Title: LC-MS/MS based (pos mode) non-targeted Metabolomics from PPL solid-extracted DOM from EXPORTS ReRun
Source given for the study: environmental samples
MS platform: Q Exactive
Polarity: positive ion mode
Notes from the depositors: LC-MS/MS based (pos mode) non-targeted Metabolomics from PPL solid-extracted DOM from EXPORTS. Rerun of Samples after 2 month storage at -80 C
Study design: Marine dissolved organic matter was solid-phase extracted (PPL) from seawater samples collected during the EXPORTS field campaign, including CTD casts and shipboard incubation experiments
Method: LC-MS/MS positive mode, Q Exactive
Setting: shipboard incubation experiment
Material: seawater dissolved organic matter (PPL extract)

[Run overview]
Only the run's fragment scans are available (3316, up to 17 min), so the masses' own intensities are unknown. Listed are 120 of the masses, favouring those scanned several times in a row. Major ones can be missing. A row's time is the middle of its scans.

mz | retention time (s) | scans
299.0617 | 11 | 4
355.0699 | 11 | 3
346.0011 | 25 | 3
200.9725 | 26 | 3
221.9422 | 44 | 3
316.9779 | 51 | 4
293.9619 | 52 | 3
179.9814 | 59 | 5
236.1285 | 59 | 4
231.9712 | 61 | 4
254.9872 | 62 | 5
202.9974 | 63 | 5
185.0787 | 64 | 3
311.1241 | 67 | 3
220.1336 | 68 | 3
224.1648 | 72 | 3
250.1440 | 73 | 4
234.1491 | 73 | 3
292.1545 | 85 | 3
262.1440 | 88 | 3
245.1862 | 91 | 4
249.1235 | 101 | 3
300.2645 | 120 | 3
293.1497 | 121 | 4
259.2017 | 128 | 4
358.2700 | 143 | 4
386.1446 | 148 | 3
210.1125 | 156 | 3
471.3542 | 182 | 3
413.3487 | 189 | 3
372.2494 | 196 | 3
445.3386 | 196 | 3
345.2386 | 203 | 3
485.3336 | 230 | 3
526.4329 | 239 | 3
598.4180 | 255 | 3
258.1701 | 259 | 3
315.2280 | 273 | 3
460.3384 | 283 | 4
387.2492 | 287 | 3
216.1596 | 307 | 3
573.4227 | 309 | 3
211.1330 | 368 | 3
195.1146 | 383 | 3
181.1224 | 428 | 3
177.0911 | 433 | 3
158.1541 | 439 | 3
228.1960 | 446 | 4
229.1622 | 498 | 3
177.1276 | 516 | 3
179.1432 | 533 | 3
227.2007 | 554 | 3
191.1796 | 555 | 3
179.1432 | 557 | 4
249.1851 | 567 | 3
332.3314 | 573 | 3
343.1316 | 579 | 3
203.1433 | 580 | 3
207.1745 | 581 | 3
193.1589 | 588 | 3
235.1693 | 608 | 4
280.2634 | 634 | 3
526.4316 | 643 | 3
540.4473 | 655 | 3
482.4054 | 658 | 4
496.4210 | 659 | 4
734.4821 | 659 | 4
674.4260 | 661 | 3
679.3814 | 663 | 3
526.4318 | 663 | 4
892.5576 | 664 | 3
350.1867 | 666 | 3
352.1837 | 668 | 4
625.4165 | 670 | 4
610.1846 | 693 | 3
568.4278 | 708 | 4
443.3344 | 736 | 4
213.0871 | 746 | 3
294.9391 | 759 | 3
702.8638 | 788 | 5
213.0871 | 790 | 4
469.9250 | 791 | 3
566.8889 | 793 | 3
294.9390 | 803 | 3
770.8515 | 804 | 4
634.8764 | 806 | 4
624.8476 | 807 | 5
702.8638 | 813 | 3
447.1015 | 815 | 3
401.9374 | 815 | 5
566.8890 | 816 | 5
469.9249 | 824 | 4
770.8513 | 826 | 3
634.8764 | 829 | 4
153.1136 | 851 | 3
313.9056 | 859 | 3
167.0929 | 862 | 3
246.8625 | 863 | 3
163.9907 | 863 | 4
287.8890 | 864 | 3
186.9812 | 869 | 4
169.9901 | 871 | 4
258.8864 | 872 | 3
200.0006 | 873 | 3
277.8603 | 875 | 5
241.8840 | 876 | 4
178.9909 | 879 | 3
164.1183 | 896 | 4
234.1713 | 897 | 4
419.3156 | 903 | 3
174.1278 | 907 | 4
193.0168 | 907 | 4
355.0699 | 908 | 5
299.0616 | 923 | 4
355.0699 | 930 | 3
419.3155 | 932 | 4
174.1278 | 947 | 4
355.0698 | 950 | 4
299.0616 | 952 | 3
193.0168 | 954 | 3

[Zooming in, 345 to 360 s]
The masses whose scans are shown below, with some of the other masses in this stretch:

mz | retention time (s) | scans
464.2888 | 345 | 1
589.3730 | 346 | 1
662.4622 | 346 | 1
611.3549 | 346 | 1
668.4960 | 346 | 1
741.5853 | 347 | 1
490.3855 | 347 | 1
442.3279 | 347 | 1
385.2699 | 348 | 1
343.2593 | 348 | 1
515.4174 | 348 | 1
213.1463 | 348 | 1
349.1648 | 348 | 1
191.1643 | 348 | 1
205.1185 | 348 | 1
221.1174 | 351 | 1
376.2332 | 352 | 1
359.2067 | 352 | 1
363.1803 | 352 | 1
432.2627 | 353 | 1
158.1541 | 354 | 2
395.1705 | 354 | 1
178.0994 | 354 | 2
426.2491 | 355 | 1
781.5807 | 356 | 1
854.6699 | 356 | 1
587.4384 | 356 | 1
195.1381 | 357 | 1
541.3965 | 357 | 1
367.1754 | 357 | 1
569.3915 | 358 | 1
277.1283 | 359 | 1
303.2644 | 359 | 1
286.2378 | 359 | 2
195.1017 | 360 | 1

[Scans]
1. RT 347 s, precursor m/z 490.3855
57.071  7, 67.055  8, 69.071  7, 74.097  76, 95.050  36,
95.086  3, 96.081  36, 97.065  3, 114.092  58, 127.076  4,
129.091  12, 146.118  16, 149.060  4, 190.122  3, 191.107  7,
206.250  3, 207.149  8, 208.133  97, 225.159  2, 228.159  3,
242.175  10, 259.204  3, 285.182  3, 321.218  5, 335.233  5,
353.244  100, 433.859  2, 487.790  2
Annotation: By mass alone: 146.118 C7H16NO2+, 114.092 C6H12NO+, 96.081 C6H10N+, 95.050 C6H7O+, 74.097 C4H12N+, 69.071 C5H9+.

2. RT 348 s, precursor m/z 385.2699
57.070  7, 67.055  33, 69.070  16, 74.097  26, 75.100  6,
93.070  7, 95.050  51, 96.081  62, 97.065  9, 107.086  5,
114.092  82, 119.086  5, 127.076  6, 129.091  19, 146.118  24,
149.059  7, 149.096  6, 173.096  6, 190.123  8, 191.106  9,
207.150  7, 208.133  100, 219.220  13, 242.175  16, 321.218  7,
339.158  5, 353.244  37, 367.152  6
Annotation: C20H37N2O5+; most likely C20H36N2O5 as [M+H]+. No structure assigned. (p = 0.87). Likely class: Fatty Acyls.
Fragment ions:
57.070: C4H9+
67.055: C5H7+
69.070: C5H9+
74.097: C4H12N+
93.070: C7H9+
95.050: C6H7O+
96.081: C6H10N+
97.065: C6H9O+
107.086: C8H11+
114.092: C6H12NO+
119.086: C9H11+
127.076: C7H11O2+
129.091: C7H13O2+
146.118: C7H16NO2+
149.059: C9H9O2+
149.096: C10H13O+
173.096: C12H13O+
190.123: C12H16NO+
191.106: C12H15O2+
207.150: C12H19N2O+
208.133: C12H18NO2+
242.175: C13H24NO3+
321.218: C18H29N2O3+
353.244: C19H33N2O4+ (loss of CH4O)

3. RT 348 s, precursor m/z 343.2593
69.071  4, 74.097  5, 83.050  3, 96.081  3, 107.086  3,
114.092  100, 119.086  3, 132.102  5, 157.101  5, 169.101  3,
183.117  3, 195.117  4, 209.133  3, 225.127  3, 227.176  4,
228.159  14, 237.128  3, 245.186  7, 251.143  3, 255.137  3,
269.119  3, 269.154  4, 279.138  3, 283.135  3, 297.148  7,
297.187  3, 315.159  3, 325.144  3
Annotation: Formula candidates: C18H35N2O4+ 0.52. Top candidate: [M+H]+ of C18H34N2O4. Assuming C18H35N2O4+: peaks explained: 245.186 C12H25N2O3+, 228.159 C12H22NO3+, 227.176 C12H23N2O2+, 157.101 C12H13+, 132.102 C6H14NO2+, 114.092 C6H12NO+, 74.097 C4H12N+.

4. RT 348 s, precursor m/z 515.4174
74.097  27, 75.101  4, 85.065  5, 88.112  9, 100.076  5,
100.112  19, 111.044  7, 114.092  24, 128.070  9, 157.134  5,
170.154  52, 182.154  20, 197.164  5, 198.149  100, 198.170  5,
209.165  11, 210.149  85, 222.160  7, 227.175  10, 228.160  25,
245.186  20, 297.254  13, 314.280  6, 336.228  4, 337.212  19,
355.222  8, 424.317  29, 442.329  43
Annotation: Formula candidates: C27H55N4O5+ 0.14. By mass alone: 170.154 C10H20NO+, 114.092 C6H12NO+, 111.044 C6H7O2+, 100.112 C6H14N+, 100.076 C5H10NO+, 88.112 C5H14N+, 74.097 C4H12N+.

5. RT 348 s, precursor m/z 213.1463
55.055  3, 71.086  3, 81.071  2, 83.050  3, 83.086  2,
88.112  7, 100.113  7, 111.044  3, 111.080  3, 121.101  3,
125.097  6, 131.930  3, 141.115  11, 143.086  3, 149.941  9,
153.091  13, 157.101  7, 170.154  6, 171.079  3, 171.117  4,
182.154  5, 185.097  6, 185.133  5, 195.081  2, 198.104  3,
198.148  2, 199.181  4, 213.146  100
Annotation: Composition C10H22NaO3+; not identified further. Another ion of the same compound would help confirm this.

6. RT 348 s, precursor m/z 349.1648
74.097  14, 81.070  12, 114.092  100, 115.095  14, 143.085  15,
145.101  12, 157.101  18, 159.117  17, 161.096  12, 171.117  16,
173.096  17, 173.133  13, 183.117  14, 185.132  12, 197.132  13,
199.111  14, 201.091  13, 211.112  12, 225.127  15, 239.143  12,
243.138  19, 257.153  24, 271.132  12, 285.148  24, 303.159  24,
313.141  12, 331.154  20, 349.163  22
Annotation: C19H25O6+; most likely C19H24O6 as [M+H]+. No structure assigned. (p = 0.89).
Fragment ions:
81.070: C6H9+
143.085: C11H11+
145.101: C11H13+
157.101: C12H13+
159.117: C12H15+
161.096: C11H13O+
171.117: C13H15+
173.133: C13H17+
183.117: C14H15+
185.132: C14H17+
197.132: C15H17+
199.111: C14H15O+
201.091: C13H13O2+
211.112: C15H15O+
225.127: C16H17O+
239.143: C17H19O+
349.163: precursor

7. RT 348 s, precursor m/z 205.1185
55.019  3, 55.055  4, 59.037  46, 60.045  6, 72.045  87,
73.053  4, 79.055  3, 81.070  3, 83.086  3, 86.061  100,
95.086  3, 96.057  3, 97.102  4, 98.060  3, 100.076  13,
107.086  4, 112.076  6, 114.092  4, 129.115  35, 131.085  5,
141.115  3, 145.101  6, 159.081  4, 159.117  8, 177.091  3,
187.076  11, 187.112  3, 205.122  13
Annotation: C8H17N2O4+; most likely C8H16N2O4 as [M+H]+. No structure assigned. (p = 0.95).
Fragment ions:
60.045: C2H6NO+
72.045: C3H6NO+
86.061: C4H8NO+
100.076: C5H10NO+
112.076: C6H10NO+ (loss of C2H7NO3)
114.092: C6H12NO+ (loss of C2H5NO3)
Chance of each structure for C8H16N2O4 [M+H]+:
37% (8-amino-8-oxooctyl) nitrate, NC(=O)CCCCCCCO[N+](=O)[O-]
63% none of these

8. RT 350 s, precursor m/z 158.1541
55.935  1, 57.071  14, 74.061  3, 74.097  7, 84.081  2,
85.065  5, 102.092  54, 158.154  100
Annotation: C9H20NO+; most likely C9H19NO as [M+H]+. No structure assigned. (p = 0.95).
Fragment ions:
57.071: C4H9+
74.061: C3H8NO+ (loss of C6H12)
74.097: C4H12N+ (loss of C5H8O)
85.065: C5H9O+ (loss of C4H11N)
102.092: C5H12NO+ (loss of C4H8)
158.154: precursor

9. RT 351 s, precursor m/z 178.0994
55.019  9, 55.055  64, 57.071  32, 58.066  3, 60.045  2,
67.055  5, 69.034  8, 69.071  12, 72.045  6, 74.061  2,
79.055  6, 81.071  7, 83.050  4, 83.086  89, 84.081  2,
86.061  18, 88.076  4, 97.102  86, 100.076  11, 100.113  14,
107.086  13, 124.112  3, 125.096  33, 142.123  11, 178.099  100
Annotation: C8H17ClNO+; most likely C8H16ClNO as [M+H]+. No structure assigned. (p = 0.89).
Fragment ions:
55.019: C3H3O+
55.055: C4H7+
57.071: C4H9+
67.055: C5H7+
69.034: C4H5O+
69.071: C5H9+
72.045: C3H6NO+
79.055: C6H7+
81.071: C6H9+
83.050: C5H7O+
83.086: C6H11+ (loss of C2H6ClNO)
86.061: C4H8NO+ (loss of C4H9Cl)
88.076: C4H10NO+ (loss of C4H7Cl)
97.102: C7H13+ (loss of CH4ClNO)
100.076: C5H10NO+ (loss of C3H7Cl)
100.113: C6H14N+ (loss of C2H3ClO)
142.123: C8H16NO+ (loss of HCl)
178.099: precursor
Chance of each structure for C8H16ClNO [M+H]+:
34% 8-chlorooctanamide, NC(=O)CCCCCCCCl
6% 3-chlorooctanamide, CCCCCC(Cl)CC(N)=O
60% none of these

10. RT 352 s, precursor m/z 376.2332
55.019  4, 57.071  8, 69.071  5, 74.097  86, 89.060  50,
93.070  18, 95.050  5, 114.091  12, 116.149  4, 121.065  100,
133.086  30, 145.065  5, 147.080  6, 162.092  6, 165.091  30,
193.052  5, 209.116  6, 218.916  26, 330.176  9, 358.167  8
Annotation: Composition C18H34NO7+; not identified further. (p = 1.00). Likely class: Phenol ethers.
Fragment ions:
55.019: C3H3O+
57.071: C4H9+
69.071: C5H9+
89.060: C4H9O2+
93.070: C7H9+
95.050: C6H7O+
121.065: C8H9O+
133.086: C6H13O3+
145.065: C10H9O+
147.080: C10H11O+
162.092: C10H12NO+
165.091: C10H13O2+

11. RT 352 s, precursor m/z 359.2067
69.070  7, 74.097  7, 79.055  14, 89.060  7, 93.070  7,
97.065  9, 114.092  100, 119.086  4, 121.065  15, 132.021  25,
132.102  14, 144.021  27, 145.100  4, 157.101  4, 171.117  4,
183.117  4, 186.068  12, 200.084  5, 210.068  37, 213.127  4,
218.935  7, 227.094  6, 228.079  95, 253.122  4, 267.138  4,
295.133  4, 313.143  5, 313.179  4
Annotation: Ion formula probably C18H31O7+. Much of the strong signal is not assigned to this ion.

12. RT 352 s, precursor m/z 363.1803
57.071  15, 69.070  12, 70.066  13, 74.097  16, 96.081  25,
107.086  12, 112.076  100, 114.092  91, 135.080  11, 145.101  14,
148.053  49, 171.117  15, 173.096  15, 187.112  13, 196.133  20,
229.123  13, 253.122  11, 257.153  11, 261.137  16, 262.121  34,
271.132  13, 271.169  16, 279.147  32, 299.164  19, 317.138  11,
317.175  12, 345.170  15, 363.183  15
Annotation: Neutral losses: H2O to 345.170, CH2O2 to 317.175, CH2O2 + H2O to 299.164. By mass alone: 173.096 C12H13O+, 135.080 C9H11O+, 114.092 C6H12NO+, 112.076 C6H10NO+, 107.086 C8H11+, 96.081 C6H10N+, 74.097 C4H12N+, 70.066 C4H8N+, 69.070 C5H9+, 57.071 C4H9+.

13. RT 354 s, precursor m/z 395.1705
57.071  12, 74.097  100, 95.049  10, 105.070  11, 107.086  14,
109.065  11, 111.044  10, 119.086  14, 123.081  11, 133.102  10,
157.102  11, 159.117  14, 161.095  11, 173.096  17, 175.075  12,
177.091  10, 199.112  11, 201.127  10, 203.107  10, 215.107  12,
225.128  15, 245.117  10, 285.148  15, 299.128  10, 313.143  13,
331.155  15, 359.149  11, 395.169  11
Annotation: C20H27O8+; most likely C20H26O8 as [M+H]+. No structure assigned. (p = 0.91).
Fragment ions:
57.071: C4H9+
95.049: C6H7O+
105.070: C8H9+
107.086: C8H11+
109.065: C7H9O+
111.044: C6H7O2+
119.086: C9H11+
123.081: C8H11O+
133.102: C10H13+
157.102: C12H13+
159.117: C12H15+
173.096: C12H13O+
175.075: C11H11O2+
177.091: C11H13O2+
199.112: C14H15O+
203.107: C13H15O2+
215.107: C14H15O2+
225.128: C16H17O+
245.117: C15H17O3+
331.155: C19H23O5+ (loss of CH2O2 + H2O)
395.169: precursor
Chance of each structure for C20H26O8 [M+H]+:
10% Glaucarubolone, CC1=CC(=O)C(O)C2(C)C1CC1OC(=O)C(O)C3C(C)C(O)C4(O)OCC13C42
4% CC1COC2C1C13OC4OC(=O)CC45C(C(C)(C)C)C(O)C(OC1=O)C35C2O
3% CC1COC2C(O)C34C5CC(C(C)(C)C)C36CC(=O)OC6OC4(C(=O)O5)C12O
83% none of these

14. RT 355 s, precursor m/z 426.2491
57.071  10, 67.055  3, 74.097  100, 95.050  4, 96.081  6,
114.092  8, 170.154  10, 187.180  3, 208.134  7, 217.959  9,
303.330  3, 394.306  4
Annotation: Ion formula probably C22H36NO7+. This scan alone may not settle the call. (p = 0.81).
Fragment ions:
57.071: C4H9+
74.097: C4H12N+
96.081: C6H10N+
114.092: C6H12NO+
170.154: C10H20NO+
208.134: C12H18NO2+

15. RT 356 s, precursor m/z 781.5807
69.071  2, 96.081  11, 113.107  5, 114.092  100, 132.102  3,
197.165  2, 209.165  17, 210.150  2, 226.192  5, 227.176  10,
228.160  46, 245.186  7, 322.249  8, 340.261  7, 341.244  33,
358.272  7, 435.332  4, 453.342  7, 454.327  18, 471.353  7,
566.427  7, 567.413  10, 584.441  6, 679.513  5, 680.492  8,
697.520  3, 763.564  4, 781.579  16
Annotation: By mass alone: 114.092 C6H12NO+, 96.081 C6H10N+.

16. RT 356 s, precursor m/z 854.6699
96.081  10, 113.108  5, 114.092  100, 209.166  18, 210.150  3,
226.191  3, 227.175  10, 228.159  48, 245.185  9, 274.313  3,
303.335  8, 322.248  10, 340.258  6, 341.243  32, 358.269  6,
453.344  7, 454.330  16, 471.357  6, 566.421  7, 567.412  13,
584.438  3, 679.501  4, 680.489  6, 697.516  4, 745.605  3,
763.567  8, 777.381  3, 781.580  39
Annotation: By mass alone: 114.092 C6H12NO+, 96.081 C6H10N+.

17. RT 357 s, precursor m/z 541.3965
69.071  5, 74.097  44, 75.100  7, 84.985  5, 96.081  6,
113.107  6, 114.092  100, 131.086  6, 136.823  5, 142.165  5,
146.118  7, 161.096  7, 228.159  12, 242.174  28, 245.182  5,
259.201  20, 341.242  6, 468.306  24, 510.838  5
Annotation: Ion formula probably C28H53N4O6+. (p = 0.58).
Fragment ions:
69.071: C5H9+
74.097: C4H12N+
96.081: C6H10N+
113.107: C6H13N2+
114.092: C6H12NO+
131.086: C10H11+
146.118: C7H16NO2+
161.096: C11H13O+

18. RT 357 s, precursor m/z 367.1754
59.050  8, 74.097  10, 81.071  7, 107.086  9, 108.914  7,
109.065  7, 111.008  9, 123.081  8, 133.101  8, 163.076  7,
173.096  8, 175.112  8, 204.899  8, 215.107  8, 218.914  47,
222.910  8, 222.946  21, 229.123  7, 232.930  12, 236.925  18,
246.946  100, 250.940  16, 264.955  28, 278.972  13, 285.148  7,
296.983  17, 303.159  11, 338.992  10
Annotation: C19H27O7+; most likely C19H26O7 as [M+H]+. No structure assigned. Much of the strong signal is not assigned to this ion.

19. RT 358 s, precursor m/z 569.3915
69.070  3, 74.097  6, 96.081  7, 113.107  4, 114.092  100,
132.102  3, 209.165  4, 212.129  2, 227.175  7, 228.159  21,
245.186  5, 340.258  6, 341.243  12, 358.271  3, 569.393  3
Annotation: By mass alone: 114.092 C6H12NO+, 96.081 C6H10N+, 74.097 C4H12N+.

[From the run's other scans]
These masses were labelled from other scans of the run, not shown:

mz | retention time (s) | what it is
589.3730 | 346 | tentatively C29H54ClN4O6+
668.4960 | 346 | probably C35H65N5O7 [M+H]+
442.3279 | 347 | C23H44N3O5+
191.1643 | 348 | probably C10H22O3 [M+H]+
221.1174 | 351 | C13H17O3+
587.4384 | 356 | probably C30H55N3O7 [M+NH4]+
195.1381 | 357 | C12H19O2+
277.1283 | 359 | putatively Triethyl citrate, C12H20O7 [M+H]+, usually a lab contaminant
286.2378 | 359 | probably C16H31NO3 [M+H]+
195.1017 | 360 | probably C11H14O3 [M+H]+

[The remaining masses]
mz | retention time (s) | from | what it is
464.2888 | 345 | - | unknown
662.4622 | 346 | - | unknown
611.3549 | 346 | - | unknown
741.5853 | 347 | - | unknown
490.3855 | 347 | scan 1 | unknown
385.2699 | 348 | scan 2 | probably C20H36N2O5 [M+H]+
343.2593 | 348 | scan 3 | unknown
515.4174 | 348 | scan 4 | unknown
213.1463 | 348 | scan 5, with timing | probably [M+Na]+ of the molecule that gives 191.1643 (C10H22O3)
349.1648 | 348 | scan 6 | probably C19H24O6 [M+H]+
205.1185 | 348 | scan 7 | probably C8H16N2O4 [M+H]+
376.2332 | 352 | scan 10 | C18H34NO7+
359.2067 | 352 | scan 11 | tentatively C18H31O7+ (the spectrum may be mixed)
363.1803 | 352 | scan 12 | unknown
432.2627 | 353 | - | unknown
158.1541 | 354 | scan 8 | probably C9H19NO [M+H]+
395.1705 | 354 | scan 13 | probably C20H26O8 [M+H]+
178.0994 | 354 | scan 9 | probably C8H16ClNO [M+H]+
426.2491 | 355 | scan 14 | tentatively C22H36NO7+
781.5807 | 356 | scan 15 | unknown
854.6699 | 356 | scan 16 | unknown
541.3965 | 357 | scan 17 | tentatively C28H53N4O6+
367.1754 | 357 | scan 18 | probably C19H26O7 [M+H]+ (the spectrum may be mixed)
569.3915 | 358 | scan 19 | unknown
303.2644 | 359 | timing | probably [M+NH4]+ of the molecule that gives 286.2378 (C16H31NO3)

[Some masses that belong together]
- At 348 s, 2 masses probably come from one molecule, C10H22O3: 191.1643 [M+H]+ and 213.1463 [M+Na]+.
- At 359 s, 2 masses probably come from one molecule, C16H31NO3: 286.2378 [M+H]+ and 303.2644 [M+NH4]+.